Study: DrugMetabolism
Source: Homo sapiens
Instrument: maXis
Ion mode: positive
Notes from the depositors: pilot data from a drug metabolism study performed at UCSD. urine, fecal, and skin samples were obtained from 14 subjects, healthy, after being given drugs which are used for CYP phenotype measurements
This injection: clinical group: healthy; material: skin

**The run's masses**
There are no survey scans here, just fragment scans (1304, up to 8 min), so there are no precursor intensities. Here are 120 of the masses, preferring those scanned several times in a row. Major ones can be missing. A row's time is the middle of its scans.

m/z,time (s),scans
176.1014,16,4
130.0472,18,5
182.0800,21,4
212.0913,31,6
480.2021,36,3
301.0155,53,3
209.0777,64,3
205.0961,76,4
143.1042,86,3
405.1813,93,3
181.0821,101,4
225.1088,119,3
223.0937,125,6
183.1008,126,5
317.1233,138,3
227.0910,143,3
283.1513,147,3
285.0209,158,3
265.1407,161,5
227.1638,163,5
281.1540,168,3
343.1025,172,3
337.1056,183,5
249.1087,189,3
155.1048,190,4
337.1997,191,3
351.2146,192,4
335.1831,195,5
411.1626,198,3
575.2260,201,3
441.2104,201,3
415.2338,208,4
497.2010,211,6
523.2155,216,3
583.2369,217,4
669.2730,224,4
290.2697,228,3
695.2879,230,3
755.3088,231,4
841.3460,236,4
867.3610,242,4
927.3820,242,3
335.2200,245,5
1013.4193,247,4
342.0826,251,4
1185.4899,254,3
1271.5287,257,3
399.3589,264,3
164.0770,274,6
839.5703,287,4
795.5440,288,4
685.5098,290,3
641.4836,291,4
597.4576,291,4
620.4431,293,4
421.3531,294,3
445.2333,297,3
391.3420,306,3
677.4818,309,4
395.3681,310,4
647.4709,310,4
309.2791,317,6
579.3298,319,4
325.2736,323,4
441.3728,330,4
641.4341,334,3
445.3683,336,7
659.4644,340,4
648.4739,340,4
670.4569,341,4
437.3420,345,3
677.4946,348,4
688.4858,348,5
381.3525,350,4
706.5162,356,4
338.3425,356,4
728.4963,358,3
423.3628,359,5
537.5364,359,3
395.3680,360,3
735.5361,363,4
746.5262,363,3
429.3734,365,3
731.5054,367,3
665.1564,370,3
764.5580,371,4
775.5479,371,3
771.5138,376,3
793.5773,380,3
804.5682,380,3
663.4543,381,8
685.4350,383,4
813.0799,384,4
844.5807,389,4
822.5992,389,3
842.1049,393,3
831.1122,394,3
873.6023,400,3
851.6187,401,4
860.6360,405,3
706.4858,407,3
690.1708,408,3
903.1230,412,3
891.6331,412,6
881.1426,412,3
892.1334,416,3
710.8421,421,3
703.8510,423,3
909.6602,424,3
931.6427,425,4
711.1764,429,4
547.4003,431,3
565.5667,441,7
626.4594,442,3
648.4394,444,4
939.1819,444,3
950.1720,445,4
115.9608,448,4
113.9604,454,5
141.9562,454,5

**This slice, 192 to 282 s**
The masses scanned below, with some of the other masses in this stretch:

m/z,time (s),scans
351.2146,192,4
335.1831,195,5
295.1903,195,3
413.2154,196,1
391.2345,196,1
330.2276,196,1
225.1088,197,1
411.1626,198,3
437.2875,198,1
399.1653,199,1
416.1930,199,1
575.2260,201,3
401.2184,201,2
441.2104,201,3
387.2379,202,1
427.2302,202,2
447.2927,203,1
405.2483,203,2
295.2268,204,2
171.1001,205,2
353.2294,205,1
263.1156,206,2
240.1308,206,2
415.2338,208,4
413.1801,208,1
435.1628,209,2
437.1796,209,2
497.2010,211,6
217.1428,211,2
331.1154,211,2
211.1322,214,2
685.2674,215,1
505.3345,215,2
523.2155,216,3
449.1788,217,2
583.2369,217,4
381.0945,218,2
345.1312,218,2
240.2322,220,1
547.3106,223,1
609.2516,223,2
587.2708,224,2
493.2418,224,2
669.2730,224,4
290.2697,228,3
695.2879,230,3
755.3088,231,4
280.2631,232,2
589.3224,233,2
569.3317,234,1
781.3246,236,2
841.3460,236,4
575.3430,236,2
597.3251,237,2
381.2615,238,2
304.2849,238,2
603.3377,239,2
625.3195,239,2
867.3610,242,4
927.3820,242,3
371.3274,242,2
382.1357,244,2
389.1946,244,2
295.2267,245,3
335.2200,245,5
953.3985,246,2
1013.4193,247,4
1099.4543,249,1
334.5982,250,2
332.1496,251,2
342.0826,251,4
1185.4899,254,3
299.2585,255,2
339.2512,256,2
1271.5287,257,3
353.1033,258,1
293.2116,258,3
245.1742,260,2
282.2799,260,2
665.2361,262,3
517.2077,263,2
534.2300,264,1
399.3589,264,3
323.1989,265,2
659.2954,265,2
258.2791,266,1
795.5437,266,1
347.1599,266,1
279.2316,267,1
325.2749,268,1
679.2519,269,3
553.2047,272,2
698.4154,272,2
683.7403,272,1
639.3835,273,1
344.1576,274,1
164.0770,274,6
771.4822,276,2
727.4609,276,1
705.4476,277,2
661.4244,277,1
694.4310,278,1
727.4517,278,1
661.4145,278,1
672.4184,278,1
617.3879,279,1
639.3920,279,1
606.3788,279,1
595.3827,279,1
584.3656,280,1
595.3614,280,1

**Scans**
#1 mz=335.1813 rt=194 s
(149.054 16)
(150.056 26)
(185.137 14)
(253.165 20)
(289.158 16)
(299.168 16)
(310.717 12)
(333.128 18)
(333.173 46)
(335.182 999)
Ion formula probably C17H28NaO5+. This ion alone may not settle the call.

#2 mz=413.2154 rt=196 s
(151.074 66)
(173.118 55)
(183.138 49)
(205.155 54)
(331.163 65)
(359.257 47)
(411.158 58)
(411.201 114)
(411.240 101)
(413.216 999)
The ion is C19H34NaO8+. This ion alone may not settle the call.

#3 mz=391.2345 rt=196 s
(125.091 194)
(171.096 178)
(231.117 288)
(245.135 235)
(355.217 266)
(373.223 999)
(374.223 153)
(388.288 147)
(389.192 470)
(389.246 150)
The ion is C19H35O8+. This scan alone may not settle the call.

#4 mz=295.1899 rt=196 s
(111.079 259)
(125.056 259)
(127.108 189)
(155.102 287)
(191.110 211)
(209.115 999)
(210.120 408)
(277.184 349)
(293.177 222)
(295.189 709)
Ion formula probably C17H27O4+.

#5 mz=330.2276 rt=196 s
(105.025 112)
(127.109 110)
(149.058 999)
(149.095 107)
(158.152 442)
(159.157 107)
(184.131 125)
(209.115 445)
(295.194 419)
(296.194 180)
Ion formula probably C17H32NO5+. (p = 0.68).
Peak formulas, by exact mass: 149.058 C9H9O2+ | 149.095 C10H13O+ | 158.152 C9H20NO+ loss of C8H12O4 | 184.131 C10H18NO2+ loss of C7H14O3
Structure candidates for C17H28O5 [M+NH4]+, most likely first: Arteether, CCOC1OC2OC3(C)CCC4C(C)CCC(C1C)C24OO3 0.10 | not listed 0.90

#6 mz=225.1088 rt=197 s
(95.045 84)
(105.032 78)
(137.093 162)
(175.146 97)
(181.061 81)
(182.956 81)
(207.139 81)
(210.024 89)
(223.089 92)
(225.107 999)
Ion formula probably C10H18NaO4+. This ion alone may not settle the call.

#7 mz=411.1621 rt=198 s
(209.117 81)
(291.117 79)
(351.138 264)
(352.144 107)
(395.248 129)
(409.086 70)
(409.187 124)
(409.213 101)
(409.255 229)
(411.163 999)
Ion formula probably C18H28NaO9+. This scan alone may not settle the call.

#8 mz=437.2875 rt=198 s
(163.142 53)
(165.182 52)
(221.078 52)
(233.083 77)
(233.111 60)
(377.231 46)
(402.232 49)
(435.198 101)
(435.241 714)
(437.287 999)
By mass alone: 163.142 C7H19N2O2+.

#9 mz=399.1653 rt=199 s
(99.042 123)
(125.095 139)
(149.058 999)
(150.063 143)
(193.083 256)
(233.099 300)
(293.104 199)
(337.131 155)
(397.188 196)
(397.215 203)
Likely formula C19H26O9 ([M+H]+, ion C19H27O9+). This scan alone may not settle the call. (p = 0.86).
Peak formulas, by exact mass: 125.095 C8H13O+ | 149.058 C9H9O2+ | 233.099 C10H17O6+ loss of C9H10O3
Structure candidates for C19H26O9 [M+H]+, most likely first: O=C(CCC(=O)OCCOCCOC(=O)c1ccccc1)OCCOCCO (in silico) 0.10 | O=C(O)CCC(=O)OCCOCCOCCOCCOC(=O)c1ccccc1 (in silico) 0.03 | not listed 0.87

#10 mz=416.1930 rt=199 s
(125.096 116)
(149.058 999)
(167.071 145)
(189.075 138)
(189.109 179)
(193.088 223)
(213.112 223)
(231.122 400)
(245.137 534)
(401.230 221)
Comes out with scan 9, and together they fit one molecule, C19H26O9, as [M+H]+ there and [M+NH4]+ here. Going by this scan only: Neutral losses: C8H13NO5 to 213.112.

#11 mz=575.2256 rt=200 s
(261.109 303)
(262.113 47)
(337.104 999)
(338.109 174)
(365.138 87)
Ion formula probably C31H36NaO9+. (p = 0.60).
Peak formulas, by exact mass: 365.138 C22H21O5+

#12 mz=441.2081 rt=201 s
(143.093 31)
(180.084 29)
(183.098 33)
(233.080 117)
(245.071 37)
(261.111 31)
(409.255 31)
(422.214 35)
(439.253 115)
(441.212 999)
The ion is C20H34NaO9+. This scan alone may not settle the call.

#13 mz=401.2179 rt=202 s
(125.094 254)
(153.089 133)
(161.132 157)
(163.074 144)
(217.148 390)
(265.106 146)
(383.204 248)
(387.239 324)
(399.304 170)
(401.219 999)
Ion formula probably C20H33O8+. This ion alone may not settle the call.

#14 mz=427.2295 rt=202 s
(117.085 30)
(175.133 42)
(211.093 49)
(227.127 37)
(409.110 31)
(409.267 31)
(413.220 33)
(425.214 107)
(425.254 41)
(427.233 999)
The ion is C20H36NaO8+. This ion alone may not settle the call.

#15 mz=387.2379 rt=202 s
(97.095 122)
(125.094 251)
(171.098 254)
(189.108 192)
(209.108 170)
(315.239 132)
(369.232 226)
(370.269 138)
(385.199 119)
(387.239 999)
Ion formula probably C20H35O7+. This ion alone may not settle the call.

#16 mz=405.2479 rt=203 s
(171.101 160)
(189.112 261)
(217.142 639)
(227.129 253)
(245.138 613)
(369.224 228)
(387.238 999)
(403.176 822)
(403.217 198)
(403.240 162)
Ion formula probably C20H37O8+.
Peak formulas, by exact mass: 171.101 C9H15O3+ | 189.112 C9H17O4+ | 217.142 C11H21O4+ loss of C9H16O4 | 227.129 C12H19O4+ loss of C8H18O4 | 245.138 C12H21O5+ loss of C8H16O3 | 369.224 C20H33O6+ loss of 2 H2O | 387.238 C20H35O7+ loss of H2O

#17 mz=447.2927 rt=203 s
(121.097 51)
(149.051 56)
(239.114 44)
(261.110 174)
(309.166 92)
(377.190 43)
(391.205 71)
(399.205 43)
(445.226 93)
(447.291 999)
Ion formula probably C21H44NaO8+. This ion alone may not settle the call.

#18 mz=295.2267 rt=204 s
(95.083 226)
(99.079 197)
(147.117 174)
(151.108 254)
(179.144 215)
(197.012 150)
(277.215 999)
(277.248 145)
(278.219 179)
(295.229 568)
The ion is C18H31O3+.

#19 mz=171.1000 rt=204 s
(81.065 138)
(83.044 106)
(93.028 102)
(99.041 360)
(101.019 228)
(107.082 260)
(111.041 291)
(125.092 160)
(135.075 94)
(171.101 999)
The ion is C9H15O3+. This scan alone may not settle the call. Much of the strong signal is not assigned to this ion.

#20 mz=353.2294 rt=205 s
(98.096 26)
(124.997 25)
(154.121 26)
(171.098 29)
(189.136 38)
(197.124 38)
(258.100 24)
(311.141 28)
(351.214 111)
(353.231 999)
By mass alone: 98.096 C6H12N+.

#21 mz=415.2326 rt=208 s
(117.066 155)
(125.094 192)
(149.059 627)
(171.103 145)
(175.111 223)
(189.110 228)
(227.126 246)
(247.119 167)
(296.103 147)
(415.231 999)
The ion is C21H35O8+. This scan alone may not settle the call. (p = 0.93).
Peak formulas, by exact mass: 125.094 C8H13O+ | 149.059 C9H9O2+ | 171.103 C9H15O3+ | 175.111 C12H15O+ | 189.110 C9H17O4+ | 227.126 C12H19O4+ loss of C9H16O4 | 247.119 C11H19O6+ loss of C10H16O2 | 415.231 precursor

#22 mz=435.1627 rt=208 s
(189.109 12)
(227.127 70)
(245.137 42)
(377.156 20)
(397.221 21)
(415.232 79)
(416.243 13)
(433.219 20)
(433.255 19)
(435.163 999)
Ion formula probably C20H28NaO9+. This scan alone may not settle the call.

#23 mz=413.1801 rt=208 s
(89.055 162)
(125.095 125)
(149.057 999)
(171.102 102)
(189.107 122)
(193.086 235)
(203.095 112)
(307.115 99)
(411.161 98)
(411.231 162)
Likely formula C20H28O9 ([M+H]+, ion C20H29O9+). This scan alone may not settle the call. (p = 0.77).
Peak formulas, by exact mass: 125.095 C8H13O+ | 149.057 C9H9O2+ | 171.102 C9H15O3+ | 193.086 C11H13O3+ | 307.115 C16H19O6+ loss of C4H10O3

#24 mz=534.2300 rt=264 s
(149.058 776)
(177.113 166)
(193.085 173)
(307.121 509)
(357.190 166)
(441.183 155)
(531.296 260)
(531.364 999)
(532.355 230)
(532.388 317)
The ion is C27H36NO10+. This scan alone may not settle the call. (p = 0.94).
Peak formulas, by exact mass: 149.058 C9H9O2+ | 177.113 C8H17O4+ | 193.085 C11H13O3+ | 357.190 C18H29O7+ loss of C9H7NO3

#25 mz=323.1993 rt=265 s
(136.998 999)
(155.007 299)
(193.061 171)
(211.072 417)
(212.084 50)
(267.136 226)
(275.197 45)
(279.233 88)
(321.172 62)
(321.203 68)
Likely formula C15H31O5P ([M+H]+, ion C15H32O5P+). This scan alone may not settle the call. (p = 0.72).
Peak formulas, by exact mass: 136.998 C3H6O4P+ loss of C12H26O | 193.061 C7H14O4P+ loss of C8H18O | 211.072 C7H16O5P+ loss of C8H16 | 267.136 C11H24O5P+ loss of C4H8

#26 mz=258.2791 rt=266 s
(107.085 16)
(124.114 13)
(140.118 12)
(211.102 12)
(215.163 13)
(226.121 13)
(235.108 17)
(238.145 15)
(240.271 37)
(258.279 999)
Ion formula probably C16H36NO+. This scan alone may not settle the call.

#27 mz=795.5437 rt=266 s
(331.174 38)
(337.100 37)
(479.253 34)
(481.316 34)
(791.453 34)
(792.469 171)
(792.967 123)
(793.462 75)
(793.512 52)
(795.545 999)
Ion formula probably C39H80NaO14+. This ion alone may not settle the call.

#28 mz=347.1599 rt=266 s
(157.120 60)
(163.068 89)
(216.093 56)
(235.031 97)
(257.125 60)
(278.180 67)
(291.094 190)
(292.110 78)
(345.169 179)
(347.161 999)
Ion formula probably C14H29NaO6P+. This scan alone may not settle the call.

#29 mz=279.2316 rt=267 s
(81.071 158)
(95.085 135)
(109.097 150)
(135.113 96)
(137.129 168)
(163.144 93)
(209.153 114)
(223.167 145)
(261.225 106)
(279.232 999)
The ion is C18H31O2+.

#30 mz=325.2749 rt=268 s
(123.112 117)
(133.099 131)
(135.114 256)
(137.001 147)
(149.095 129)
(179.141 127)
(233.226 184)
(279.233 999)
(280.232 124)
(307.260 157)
Ion formula probably C20H37O3+. (p = 0.59).
Peak formulas, by exact mass: 149.095 C10H13O+ | 179.141 C12H19O+ loss of C8H18O2 | 233.226 C17H29+ loss of C3H8O3 | 279.233 C18H31O2+ loss of C2H6O | 307.260 C20H35O2+ loss of H2O

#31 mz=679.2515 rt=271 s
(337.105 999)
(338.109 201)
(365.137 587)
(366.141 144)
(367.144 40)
Ion formula probably C38H40NaO10+. This ion alone may not settle the call. (p = 0.59)

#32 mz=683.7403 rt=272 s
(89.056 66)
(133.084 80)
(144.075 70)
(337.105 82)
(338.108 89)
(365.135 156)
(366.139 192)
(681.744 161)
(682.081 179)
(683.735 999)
By mass alone: 144.075 C5H10N3O2+.

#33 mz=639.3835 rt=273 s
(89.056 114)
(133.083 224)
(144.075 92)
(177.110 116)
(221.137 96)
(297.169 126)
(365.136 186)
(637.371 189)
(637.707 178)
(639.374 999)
By mass alone: 144.075 C5H10N3O2+.

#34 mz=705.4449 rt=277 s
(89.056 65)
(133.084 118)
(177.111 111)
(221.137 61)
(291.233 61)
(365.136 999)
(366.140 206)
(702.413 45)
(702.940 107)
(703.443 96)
Ion formula probably C36H65O13+. (p = 0.54).
Peak formulas, by exact mass: 133.084 C6H13O3+ | 177.111 C8H17O4+ | 221.137 C10H21O5+ | 291.233 C19H31O2+ | 365.136 C22H21O5+
Structure candidates for C36H64O13 [M+H]+, most likely first: CC(C)(C)CC(C)(C)c1ccc(OCCOCCOCCOCCOCCOCCOCCOCCOCCOCCOCC(=O)O)cc1 0.10 | CCCCCCCCCc1ccc(OCCOCCOCCOCCOCCOCCOCCOCCOCCOCCOC(=O)O)cc1 (in silico) 0.08 | not listed 0.82

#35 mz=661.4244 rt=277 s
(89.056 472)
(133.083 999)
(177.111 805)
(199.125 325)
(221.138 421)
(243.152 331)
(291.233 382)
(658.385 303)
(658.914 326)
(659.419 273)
No annotation.

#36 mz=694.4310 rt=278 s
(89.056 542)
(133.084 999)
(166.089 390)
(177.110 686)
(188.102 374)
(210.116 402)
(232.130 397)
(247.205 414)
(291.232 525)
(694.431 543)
Unknown.

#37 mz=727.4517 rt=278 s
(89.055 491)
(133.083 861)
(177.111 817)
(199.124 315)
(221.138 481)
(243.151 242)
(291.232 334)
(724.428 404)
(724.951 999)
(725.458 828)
Ion formula probably C37H68NaO12+. This spectrum alone may not be enough to confirm it.

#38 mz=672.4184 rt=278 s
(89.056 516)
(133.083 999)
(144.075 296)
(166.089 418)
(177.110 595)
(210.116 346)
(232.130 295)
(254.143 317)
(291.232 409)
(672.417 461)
By mass alone: 144.075 C5H10N3O2+.

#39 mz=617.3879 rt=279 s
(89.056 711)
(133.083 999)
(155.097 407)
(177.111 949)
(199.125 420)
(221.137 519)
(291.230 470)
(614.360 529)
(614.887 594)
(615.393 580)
No confident match or formula.

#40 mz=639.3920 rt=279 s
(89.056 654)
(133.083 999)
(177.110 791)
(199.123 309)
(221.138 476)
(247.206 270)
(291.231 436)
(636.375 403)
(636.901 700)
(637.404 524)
No annotation.

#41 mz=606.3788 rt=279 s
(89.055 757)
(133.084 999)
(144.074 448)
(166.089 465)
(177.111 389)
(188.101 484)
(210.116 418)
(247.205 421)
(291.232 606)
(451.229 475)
By mass alone: 144.074 C5H10N3O2+.

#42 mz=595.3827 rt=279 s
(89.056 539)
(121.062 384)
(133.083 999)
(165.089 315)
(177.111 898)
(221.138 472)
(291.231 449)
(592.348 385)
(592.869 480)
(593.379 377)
Likely formula C31H56O9 ([M+Na]+, ion C31H56NaO9+).

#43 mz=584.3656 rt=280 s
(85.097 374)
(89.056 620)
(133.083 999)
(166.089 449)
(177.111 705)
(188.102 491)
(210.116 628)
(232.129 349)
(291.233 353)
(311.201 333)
No confident match or formula.

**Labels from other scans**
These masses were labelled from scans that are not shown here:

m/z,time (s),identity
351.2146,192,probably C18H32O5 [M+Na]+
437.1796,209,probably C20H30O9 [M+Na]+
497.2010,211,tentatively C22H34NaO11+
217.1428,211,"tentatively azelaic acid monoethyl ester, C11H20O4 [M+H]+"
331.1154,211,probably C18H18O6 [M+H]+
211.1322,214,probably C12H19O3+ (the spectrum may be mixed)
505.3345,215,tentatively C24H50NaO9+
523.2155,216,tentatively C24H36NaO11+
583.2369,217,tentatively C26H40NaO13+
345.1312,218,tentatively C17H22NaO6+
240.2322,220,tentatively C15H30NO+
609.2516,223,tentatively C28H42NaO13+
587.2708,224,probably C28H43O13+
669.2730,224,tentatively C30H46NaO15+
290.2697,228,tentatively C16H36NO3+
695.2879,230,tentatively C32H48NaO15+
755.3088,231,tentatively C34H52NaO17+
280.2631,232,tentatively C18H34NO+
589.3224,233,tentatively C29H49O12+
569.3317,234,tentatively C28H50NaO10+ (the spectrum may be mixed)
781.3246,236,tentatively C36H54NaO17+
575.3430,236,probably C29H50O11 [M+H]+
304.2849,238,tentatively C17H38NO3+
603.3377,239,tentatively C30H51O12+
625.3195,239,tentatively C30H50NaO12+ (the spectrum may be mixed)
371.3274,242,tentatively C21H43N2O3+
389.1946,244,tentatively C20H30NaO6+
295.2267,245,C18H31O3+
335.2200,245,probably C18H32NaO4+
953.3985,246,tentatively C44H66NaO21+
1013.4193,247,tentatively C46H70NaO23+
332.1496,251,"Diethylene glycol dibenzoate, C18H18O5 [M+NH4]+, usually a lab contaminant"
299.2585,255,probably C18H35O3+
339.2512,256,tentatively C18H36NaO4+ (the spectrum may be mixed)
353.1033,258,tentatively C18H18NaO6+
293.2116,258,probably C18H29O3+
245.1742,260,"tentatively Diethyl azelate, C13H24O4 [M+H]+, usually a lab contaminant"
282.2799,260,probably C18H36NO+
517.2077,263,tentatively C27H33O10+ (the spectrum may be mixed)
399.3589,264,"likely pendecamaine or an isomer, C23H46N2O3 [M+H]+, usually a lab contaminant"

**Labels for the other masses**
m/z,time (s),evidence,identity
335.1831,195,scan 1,tentatively C17H28NaO5+
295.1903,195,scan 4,tentatively C17H27O4+
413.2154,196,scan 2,probably C19H34NaO8+
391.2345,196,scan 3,probably C19H35O8+
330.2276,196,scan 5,tentatively C17H32NO5+
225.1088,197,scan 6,tentatively C10H18NaO4+
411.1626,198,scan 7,tentatively C18H28NaO9+
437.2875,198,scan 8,unassigned
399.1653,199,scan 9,probably C19H26O9 [M+H]+
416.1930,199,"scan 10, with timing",probably [M+NH4]+ of the molecule that gives 399.1653 (C19H26O9)
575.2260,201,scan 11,tentatively C31H36NaO9+
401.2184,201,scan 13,tentatively C20H33O8+
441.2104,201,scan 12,probably C20H34NaO9+
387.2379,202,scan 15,tentatively C20H35O7+
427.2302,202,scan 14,probably C20H36NaO8+
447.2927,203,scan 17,tentatively C21H44NaO8+
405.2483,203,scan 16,tentatively C20H37O8+
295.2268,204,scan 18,probably C18H31O3+
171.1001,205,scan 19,probably C9H15O3+ (the spectrum may be mixed)
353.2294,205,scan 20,unassigned
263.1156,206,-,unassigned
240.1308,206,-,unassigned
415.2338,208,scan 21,probably C21H35O8+
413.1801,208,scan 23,probably C20H28O9 [M+H]+
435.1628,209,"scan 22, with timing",probably [M+Na]+ of the molecule that gives 413.1801 (C20H28O9)
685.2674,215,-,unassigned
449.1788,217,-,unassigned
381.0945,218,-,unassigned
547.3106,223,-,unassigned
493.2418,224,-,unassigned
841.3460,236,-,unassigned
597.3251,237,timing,probably [M+Na]+ of the molecule that gives 575.3430 (C29H50O11)
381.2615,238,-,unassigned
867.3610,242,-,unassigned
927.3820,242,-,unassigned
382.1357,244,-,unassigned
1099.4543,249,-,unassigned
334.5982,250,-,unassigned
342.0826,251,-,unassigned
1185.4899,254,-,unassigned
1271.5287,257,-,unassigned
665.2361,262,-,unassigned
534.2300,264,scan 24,probably C27H36NO10+
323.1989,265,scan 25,probably C15H31O5P [M+H]+
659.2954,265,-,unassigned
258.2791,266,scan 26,tentatively C16H36NO+
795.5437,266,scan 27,tentatively C39H80NaO14+
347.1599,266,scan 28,tentatively C14H29NaO6P+
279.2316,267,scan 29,probably C18H31O2+
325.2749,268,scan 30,tentatively C20H37O3+
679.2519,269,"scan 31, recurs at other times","tentatively C38H40NaO10+ (perhaps background, or a peak's tail)"
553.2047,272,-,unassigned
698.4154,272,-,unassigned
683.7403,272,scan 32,unassigned
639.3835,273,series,"probably an ethoxylated polymer, in a series 44.026 Da apart in neutral mass"
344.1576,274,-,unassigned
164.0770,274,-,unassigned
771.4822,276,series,"probably an ethoxylated polymer, in a series 44.026 Da apart in neutral mass"
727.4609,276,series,"probably an ethoxylated polymer, in a series 44.026 Da apart in neutral mass"
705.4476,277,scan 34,"tentatively C36H65O13+, in a PEG-type series, so probably a contaminant"
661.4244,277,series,"probably an ethoxylated polymer, in a series 44.026 Da apart in neutral mass"
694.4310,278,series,"probably an ethoxylated polymer, in a series 44.026 Da apart in neutral mass"
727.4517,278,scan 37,"tentatively C37H68NaO12+, in a PEG-type series, so probably a contaminant"
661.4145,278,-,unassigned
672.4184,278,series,"probably an ethoxylated polymer, in a series 44.026 Da apart in neutral mass"
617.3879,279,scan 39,unassigned
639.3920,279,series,"probably an ethoxylated polymer, in a series 44.026 Da apart in neutral mass"
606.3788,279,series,"probably an ethoxylated polymer, in a series 44.026 Da apart in neutral mass"
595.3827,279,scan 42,"probably C31H56O9 [M+Na]+, in a PEG-type series, so probably a contaminant"
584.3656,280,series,"probably an ethoxylated polymer, in a series 44.026 Da apart in neutral mass"
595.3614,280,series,"probably an ethoxylated polymer, in a series 44.026 Da apart in neutral mass"

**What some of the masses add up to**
- At 199 s, 2 masses probably come from one molecule, C19H26O9: 399.1653 [M+H]+ and 416.1930 [M+NH4]+.
- At 208 s, 2 masses probably come from one molecule, C20H28O9: 413.1801 [M+H]+ and 435.1628 [M+Na]+.
- At 236 s, 2 masses probably come from one molecule, C29H50O11: 575.3430 [M+H]+ and 597.3251 [M+Na]+.